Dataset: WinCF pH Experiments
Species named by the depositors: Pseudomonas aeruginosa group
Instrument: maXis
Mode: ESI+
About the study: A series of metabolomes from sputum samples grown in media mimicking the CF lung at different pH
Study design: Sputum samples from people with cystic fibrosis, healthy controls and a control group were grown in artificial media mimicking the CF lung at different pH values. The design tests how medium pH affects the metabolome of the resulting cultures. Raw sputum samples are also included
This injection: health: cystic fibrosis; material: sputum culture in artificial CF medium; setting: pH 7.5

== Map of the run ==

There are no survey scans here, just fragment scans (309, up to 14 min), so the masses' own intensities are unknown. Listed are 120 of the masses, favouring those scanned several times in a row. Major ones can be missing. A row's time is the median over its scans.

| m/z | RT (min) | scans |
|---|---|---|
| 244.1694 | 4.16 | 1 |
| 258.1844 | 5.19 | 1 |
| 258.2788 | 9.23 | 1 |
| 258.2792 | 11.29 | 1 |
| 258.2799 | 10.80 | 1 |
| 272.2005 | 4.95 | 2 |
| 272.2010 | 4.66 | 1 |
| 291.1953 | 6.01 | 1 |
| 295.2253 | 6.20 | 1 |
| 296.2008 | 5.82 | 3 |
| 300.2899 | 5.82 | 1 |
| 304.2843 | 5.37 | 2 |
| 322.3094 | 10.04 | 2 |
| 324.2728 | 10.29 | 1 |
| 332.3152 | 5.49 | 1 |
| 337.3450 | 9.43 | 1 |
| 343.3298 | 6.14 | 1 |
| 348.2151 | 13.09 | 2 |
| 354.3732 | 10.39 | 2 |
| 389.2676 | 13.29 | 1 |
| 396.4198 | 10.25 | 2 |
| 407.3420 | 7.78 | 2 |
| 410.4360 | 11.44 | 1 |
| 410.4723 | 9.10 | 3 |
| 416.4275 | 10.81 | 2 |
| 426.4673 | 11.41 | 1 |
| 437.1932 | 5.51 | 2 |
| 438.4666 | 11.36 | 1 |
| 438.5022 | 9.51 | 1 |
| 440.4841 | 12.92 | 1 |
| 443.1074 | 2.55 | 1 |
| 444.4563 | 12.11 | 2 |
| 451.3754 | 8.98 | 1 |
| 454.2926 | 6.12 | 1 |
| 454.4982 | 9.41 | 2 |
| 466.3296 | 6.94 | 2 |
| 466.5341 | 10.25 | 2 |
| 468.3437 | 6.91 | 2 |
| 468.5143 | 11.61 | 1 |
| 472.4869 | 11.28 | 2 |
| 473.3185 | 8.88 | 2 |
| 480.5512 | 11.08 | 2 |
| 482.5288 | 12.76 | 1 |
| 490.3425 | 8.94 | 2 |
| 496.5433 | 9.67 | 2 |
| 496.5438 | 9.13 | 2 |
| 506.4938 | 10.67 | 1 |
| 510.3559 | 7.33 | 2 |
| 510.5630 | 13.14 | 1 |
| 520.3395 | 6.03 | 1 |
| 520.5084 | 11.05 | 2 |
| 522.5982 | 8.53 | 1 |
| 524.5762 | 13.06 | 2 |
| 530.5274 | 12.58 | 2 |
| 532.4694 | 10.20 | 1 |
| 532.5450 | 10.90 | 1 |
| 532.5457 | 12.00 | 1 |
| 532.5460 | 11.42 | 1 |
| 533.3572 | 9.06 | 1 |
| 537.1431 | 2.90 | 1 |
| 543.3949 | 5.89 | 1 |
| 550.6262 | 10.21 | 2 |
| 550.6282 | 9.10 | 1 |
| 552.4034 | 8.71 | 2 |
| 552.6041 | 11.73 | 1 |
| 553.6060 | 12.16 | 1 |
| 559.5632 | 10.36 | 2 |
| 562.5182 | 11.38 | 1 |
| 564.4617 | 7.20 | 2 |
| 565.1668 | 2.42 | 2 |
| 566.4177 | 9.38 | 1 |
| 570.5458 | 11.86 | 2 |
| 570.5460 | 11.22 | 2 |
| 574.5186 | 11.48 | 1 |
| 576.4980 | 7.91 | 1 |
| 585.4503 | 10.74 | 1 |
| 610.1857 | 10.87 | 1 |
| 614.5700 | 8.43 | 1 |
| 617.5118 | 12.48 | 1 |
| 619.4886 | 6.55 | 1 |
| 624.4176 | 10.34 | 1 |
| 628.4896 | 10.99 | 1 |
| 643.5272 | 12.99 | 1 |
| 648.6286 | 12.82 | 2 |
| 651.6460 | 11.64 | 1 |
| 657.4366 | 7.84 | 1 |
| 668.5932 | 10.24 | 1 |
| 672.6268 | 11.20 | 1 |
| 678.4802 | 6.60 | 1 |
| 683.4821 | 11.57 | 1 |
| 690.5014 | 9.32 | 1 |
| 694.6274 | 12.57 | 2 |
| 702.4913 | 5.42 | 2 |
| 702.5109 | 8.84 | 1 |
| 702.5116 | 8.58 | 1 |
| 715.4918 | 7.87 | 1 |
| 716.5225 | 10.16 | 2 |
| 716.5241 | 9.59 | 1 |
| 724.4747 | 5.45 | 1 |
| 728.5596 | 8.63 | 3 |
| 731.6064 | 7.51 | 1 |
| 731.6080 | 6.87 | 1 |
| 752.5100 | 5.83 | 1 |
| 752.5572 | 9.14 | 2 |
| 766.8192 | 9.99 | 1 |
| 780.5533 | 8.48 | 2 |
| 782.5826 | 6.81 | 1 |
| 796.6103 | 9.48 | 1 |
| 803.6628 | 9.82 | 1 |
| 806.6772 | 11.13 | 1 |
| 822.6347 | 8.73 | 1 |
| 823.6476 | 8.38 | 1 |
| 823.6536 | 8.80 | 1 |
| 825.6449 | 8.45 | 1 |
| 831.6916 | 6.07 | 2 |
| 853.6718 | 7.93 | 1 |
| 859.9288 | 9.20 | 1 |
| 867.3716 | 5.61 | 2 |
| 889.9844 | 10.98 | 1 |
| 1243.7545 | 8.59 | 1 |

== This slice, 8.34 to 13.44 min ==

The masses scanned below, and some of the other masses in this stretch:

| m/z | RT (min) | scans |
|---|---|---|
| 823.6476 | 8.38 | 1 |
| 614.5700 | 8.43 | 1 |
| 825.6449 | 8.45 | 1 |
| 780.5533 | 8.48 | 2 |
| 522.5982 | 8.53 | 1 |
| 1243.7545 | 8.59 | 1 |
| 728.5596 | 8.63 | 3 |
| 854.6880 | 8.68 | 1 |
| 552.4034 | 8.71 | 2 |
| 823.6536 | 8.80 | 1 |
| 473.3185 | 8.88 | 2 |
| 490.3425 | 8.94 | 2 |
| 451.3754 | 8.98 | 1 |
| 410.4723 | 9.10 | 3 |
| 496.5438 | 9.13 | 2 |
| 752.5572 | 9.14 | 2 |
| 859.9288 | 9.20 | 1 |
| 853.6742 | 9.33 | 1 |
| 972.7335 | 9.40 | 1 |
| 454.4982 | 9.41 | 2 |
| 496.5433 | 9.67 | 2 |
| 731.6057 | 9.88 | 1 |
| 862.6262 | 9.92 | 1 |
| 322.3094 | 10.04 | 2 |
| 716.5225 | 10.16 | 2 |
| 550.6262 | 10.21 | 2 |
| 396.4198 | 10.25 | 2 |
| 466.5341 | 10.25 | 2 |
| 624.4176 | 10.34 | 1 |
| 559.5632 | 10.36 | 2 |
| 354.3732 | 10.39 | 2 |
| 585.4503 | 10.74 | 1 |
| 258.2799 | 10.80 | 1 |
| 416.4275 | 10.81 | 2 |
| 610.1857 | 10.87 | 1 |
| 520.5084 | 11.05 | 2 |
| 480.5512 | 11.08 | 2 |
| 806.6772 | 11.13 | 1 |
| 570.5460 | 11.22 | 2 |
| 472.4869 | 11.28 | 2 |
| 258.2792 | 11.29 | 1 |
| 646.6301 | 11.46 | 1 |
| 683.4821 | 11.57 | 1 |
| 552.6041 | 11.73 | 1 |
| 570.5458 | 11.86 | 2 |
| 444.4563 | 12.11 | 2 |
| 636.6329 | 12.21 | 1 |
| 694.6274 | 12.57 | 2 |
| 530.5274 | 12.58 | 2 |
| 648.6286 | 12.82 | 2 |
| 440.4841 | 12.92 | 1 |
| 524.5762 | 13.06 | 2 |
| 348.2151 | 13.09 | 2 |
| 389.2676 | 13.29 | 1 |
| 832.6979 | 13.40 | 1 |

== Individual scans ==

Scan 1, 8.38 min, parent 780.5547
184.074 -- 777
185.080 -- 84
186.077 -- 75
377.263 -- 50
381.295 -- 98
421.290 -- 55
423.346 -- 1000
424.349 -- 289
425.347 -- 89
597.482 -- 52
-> Level 3: PC 36:5 | C44H78NO8P | [M+H]+.
Assigned peaks:
- 423.346 = C26H47O4+
- 421.290 = C32H37+
- 184.074 = C5H15NO4P+

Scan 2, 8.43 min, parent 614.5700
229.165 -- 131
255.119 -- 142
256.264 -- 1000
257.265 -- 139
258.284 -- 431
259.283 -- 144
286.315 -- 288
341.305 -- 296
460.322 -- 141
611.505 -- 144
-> Ion formula probably C37H76NO5+. Some main peaks are unassigned, so the spectrum may be mixed.

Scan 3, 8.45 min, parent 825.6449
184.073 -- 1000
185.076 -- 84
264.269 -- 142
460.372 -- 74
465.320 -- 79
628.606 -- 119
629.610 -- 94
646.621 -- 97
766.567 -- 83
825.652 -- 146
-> Ion formula probably C47H90N2O7P+.
Assigned peaks:
- 825.652 = C47H90N2O7P+ precursor
- 646.621 = C39H85NO3P+
- 264.269 = C18H34N+
- 184.073 = C5H15NO4P+

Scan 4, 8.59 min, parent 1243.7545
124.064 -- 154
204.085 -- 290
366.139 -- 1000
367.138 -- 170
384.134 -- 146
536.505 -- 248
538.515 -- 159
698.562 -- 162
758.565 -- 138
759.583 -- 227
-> Ion formula probably C60H111N2O24+.
Structure candidates for C60H110N2O24 [M+H]+, most likely first:
- GA1 t18:0/16:1, CCCCCCCCCC=CCCCCC(=O)NC(COC1OC(CO)C(OC2OC(CO)C(OC3OC(CO)C(O)C(OC4OC(CO)C(O)C(O)C4O)C3NC(C)=O)C(O)C2O)C(O)C1O)C(O)C(O)CCCCCCCCCCCCCC (0.24)
- Gb4Cer t18:0/16:1, CCCCCCCCCC=CCCCCC(=O)NC(COC1OC(CO)C(OC2OC(CO)C(OC3OC(CO)C(O)C(OC4OC(CO)C(O)C(O)C4NC(C)=O)C3O)C(O)C2O)C(O)C1O)C(O)C(O)CCCCCCCCCCCCCC (0.13)
- iGb4Cer t18:0/16:1, CCCCCCCCCC=CCCCCC(=O)NC(COC1OC(CO)C(OC2OC(CO)C(O)C(OC3OC(CO)C(O)C(OC4OC(CO)C(O)C(O)C4NC(C)=O)C3O)C2O)C(O)C1O)C(O)C(O)CCCCCCCCCCCCCC (0.04)
- none of these (0.59)
Assigned peaks:
- 384.134 = C25H20O4+•
- 367.138 = C18H23O8+
- 366.139 = C14H24NO10+
- 204.085 = C8H14NO5+
- 124.064 = C6H8N2O+•

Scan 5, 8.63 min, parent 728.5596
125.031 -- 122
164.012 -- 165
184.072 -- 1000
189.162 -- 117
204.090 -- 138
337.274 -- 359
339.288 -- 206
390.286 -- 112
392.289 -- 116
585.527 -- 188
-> Ion formula probably C41H79NO7P+. Class: Glycerophospholipids.
Assigned peaks:
- 585.527 = C39H69O3+
- 392.289 = C20H43NO4P+
- 339.288 = C21H39O3+
- 337.274 = C21H37O3+
- 184.072 = C5H15NO4P+

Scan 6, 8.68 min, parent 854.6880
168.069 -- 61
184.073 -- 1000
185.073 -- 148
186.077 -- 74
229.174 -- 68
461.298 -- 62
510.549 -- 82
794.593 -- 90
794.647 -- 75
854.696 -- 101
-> Ion formula probably C49H94N2O7P+.

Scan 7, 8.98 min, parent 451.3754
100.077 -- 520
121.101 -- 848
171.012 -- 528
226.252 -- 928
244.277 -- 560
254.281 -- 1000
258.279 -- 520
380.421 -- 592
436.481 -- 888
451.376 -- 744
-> Small ions: 121.101 C9H13+.

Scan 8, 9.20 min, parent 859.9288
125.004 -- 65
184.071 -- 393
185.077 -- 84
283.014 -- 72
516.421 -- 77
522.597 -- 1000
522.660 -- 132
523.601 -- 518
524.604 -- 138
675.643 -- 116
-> Unknown.

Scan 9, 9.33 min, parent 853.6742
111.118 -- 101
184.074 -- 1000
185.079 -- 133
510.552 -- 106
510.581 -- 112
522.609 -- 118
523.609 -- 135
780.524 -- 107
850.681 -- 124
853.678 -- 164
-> Ion formula probably C49H94N2O7P+. A better scan would help confirm this.
Assigned peaks:
- 853.678 = C49H94N2O7P+ precursor
- 184.074 = C5H15NO4P+

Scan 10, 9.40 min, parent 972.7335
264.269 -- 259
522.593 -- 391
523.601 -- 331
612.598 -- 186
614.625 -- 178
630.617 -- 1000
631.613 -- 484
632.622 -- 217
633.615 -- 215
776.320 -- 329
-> Likely the lipid Hex2Cer 42:2;O2 (C54H101NO13, [M+H]+).

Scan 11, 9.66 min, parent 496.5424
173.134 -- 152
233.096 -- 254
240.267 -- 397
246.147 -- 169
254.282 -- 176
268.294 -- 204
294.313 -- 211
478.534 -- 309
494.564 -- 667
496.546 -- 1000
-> Ion formula probably C33H70NO+. A better scan would help confirm this. Some main peaks are unassigned, so the spectrum may be mixed.

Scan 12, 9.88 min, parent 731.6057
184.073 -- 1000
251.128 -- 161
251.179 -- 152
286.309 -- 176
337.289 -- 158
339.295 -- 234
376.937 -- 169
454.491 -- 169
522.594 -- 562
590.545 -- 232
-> sphingomyelin; SM 36:1;O2; C41H83N2O6P; [M+H]+.
Assigned peaks:
- 522.594 = C36H76N+
- 337.289 = C25H37+
- 286.309 = C18H40NO+
- 251.179 = C19H23+
- 184.073 = C5H15NO4P+

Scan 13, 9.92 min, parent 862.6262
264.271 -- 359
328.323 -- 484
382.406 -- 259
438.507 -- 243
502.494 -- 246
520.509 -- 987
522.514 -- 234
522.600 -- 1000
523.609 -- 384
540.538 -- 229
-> Ion formula probably C46H88NO13+. A better scan would help confirm this.

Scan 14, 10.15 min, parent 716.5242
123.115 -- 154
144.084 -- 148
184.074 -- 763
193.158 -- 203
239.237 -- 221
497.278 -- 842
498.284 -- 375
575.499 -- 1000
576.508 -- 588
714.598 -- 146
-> Composition C39H75NO8P+; not identified further. Class: Glycerophospholipids.
Assigned peaks:
- 576.508 = C33H71NO4P+
- 575.499 = C37H67O4+
- 239.237 = C16H31O+
- 193.158 = C13H21O+

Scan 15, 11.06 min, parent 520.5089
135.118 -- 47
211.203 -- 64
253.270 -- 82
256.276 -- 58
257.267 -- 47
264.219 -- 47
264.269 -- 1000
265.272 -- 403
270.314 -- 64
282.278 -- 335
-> [M+H-H2O]+ of Cer 18:1;O2/16:0, C34H67NO3 (rule-based lipid annotation).
Assigned peaks:
- 282.278 = C18H36NO+
- 270.314 = C18H40N+
- 264.269 = C18H34N+
- 135.118 = C10H15+

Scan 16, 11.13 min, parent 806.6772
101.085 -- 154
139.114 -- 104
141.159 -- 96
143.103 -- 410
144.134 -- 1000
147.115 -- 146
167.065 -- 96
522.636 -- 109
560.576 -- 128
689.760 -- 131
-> Unknown.

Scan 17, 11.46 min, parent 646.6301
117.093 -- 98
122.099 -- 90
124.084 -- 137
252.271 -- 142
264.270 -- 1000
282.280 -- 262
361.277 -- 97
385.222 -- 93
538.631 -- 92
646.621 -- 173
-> No confident match or formula.

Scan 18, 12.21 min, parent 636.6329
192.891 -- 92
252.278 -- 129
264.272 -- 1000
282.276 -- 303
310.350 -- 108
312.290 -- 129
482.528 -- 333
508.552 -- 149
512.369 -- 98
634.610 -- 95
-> Ion formula probably C41H82NO3+. A better scan would help confirm this. Some main peaks are unassigned, so the spectrum may be mixed.

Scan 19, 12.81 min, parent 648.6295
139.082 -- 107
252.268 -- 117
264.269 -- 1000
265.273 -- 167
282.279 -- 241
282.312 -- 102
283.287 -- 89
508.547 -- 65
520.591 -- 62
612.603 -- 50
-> The fragments point to ceramide: Cer 18:1;O2/24:1, C42H81NO3, [M+H]+.
Assigned peaks:
- 612.603 = C42H78NO+ loss of 2 H2O
- 508.547 = C34H70NO+
- 282.279 = C18H36NO+
- 264.269 = C18H34N+
- 252.268 = C17H34N+

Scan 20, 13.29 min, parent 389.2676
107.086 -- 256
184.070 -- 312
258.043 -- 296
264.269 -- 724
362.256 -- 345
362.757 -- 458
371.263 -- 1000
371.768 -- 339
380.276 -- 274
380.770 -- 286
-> Precursor loses HCN to 362.256. Small ions: 107.086 C8H11+.

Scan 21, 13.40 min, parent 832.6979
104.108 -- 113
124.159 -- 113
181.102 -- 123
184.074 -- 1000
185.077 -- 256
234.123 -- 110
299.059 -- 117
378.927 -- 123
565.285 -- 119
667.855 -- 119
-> Ion formula probably C47H96N2O7P+.

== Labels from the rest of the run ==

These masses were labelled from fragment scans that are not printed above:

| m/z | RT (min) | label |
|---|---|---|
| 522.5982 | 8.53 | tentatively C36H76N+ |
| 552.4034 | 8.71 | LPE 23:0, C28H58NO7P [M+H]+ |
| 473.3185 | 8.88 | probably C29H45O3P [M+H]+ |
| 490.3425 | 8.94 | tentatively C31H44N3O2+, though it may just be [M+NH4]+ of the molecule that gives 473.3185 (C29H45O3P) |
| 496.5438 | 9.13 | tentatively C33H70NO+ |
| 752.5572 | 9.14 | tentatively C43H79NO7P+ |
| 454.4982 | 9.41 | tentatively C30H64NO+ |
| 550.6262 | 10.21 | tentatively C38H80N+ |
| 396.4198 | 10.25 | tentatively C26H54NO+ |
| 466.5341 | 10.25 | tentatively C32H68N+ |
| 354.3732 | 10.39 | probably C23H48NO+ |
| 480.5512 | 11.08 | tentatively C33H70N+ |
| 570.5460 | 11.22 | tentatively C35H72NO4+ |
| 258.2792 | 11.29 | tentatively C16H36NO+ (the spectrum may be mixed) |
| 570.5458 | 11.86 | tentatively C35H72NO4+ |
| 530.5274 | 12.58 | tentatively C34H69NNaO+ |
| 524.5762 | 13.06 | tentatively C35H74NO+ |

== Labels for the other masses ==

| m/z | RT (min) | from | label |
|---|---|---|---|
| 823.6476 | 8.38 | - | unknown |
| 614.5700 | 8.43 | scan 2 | tentatively C37H76NO5+ (the spectrum may be mixed) |
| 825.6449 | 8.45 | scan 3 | tentatively C47H90N2O7P+ |
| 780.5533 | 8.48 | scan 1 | PC 36:5, C44H78NO8P [M+H]+ |
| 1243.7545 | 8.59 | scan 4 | tentatively C60H111N2O24+ |
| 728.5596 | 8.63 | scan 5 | tentatively C41H79NO7P+ |
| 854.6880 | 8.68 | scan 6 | perhaps an isotope peak of C49H94N2O7P+ |
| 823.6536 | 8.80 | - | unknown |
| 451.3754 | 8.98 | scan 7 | unknown |
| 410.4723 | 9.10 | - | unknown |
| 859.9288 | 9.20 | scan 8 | unknown |
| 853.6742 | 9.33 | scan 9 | tentatively C49H94N2O7P+ |
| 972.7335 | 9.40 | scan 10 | likely Hex2Cer 42:2;O2, C54H101NO13 [M+H]+ |
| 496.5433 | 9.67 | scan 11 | tentatively C33H70NO+ (the spectrum may be mixed) |
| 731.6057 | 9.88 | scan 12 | SM 36:1;O2, C41H83N2O6P [M+H]+ |
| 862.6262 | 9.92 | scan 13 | tentatively C46H88NO13+ |
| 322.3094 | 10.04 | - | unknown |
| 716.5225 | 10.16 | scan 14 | C39H75NO8P+ |
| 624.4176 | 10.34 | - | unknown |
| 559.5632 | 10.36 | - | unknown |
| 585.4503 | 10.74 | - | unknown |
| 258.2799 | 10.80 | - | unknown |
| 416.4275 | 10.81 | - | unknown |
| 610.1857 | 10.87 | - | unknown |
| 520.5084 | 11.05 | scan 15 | Cer 18:1;O2/16:0, C34H67NO3 [M+H-H2O]+ |
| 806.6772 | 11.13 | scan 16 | unknown |
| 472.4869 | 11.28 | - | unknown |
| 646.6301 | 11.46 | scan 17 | unknown |
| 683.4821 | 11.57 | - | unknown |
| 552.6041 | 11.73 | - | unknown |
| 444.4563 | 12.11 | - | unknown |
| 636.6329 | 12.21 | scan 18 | tentatively C41H82NO3+ (the spectrum may be mixed) |
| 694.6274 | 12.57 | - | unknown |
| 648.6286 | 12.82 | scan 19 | Cer 18:1;O2/24:1, C42H81NO3 [M+H]+ |
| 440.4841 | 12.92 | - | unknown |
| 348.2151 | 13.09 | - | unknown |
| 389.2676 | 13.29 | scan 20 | unknown |
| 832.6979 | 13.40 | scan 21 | perhaps an isotope peak of C47H96N2O7P+ |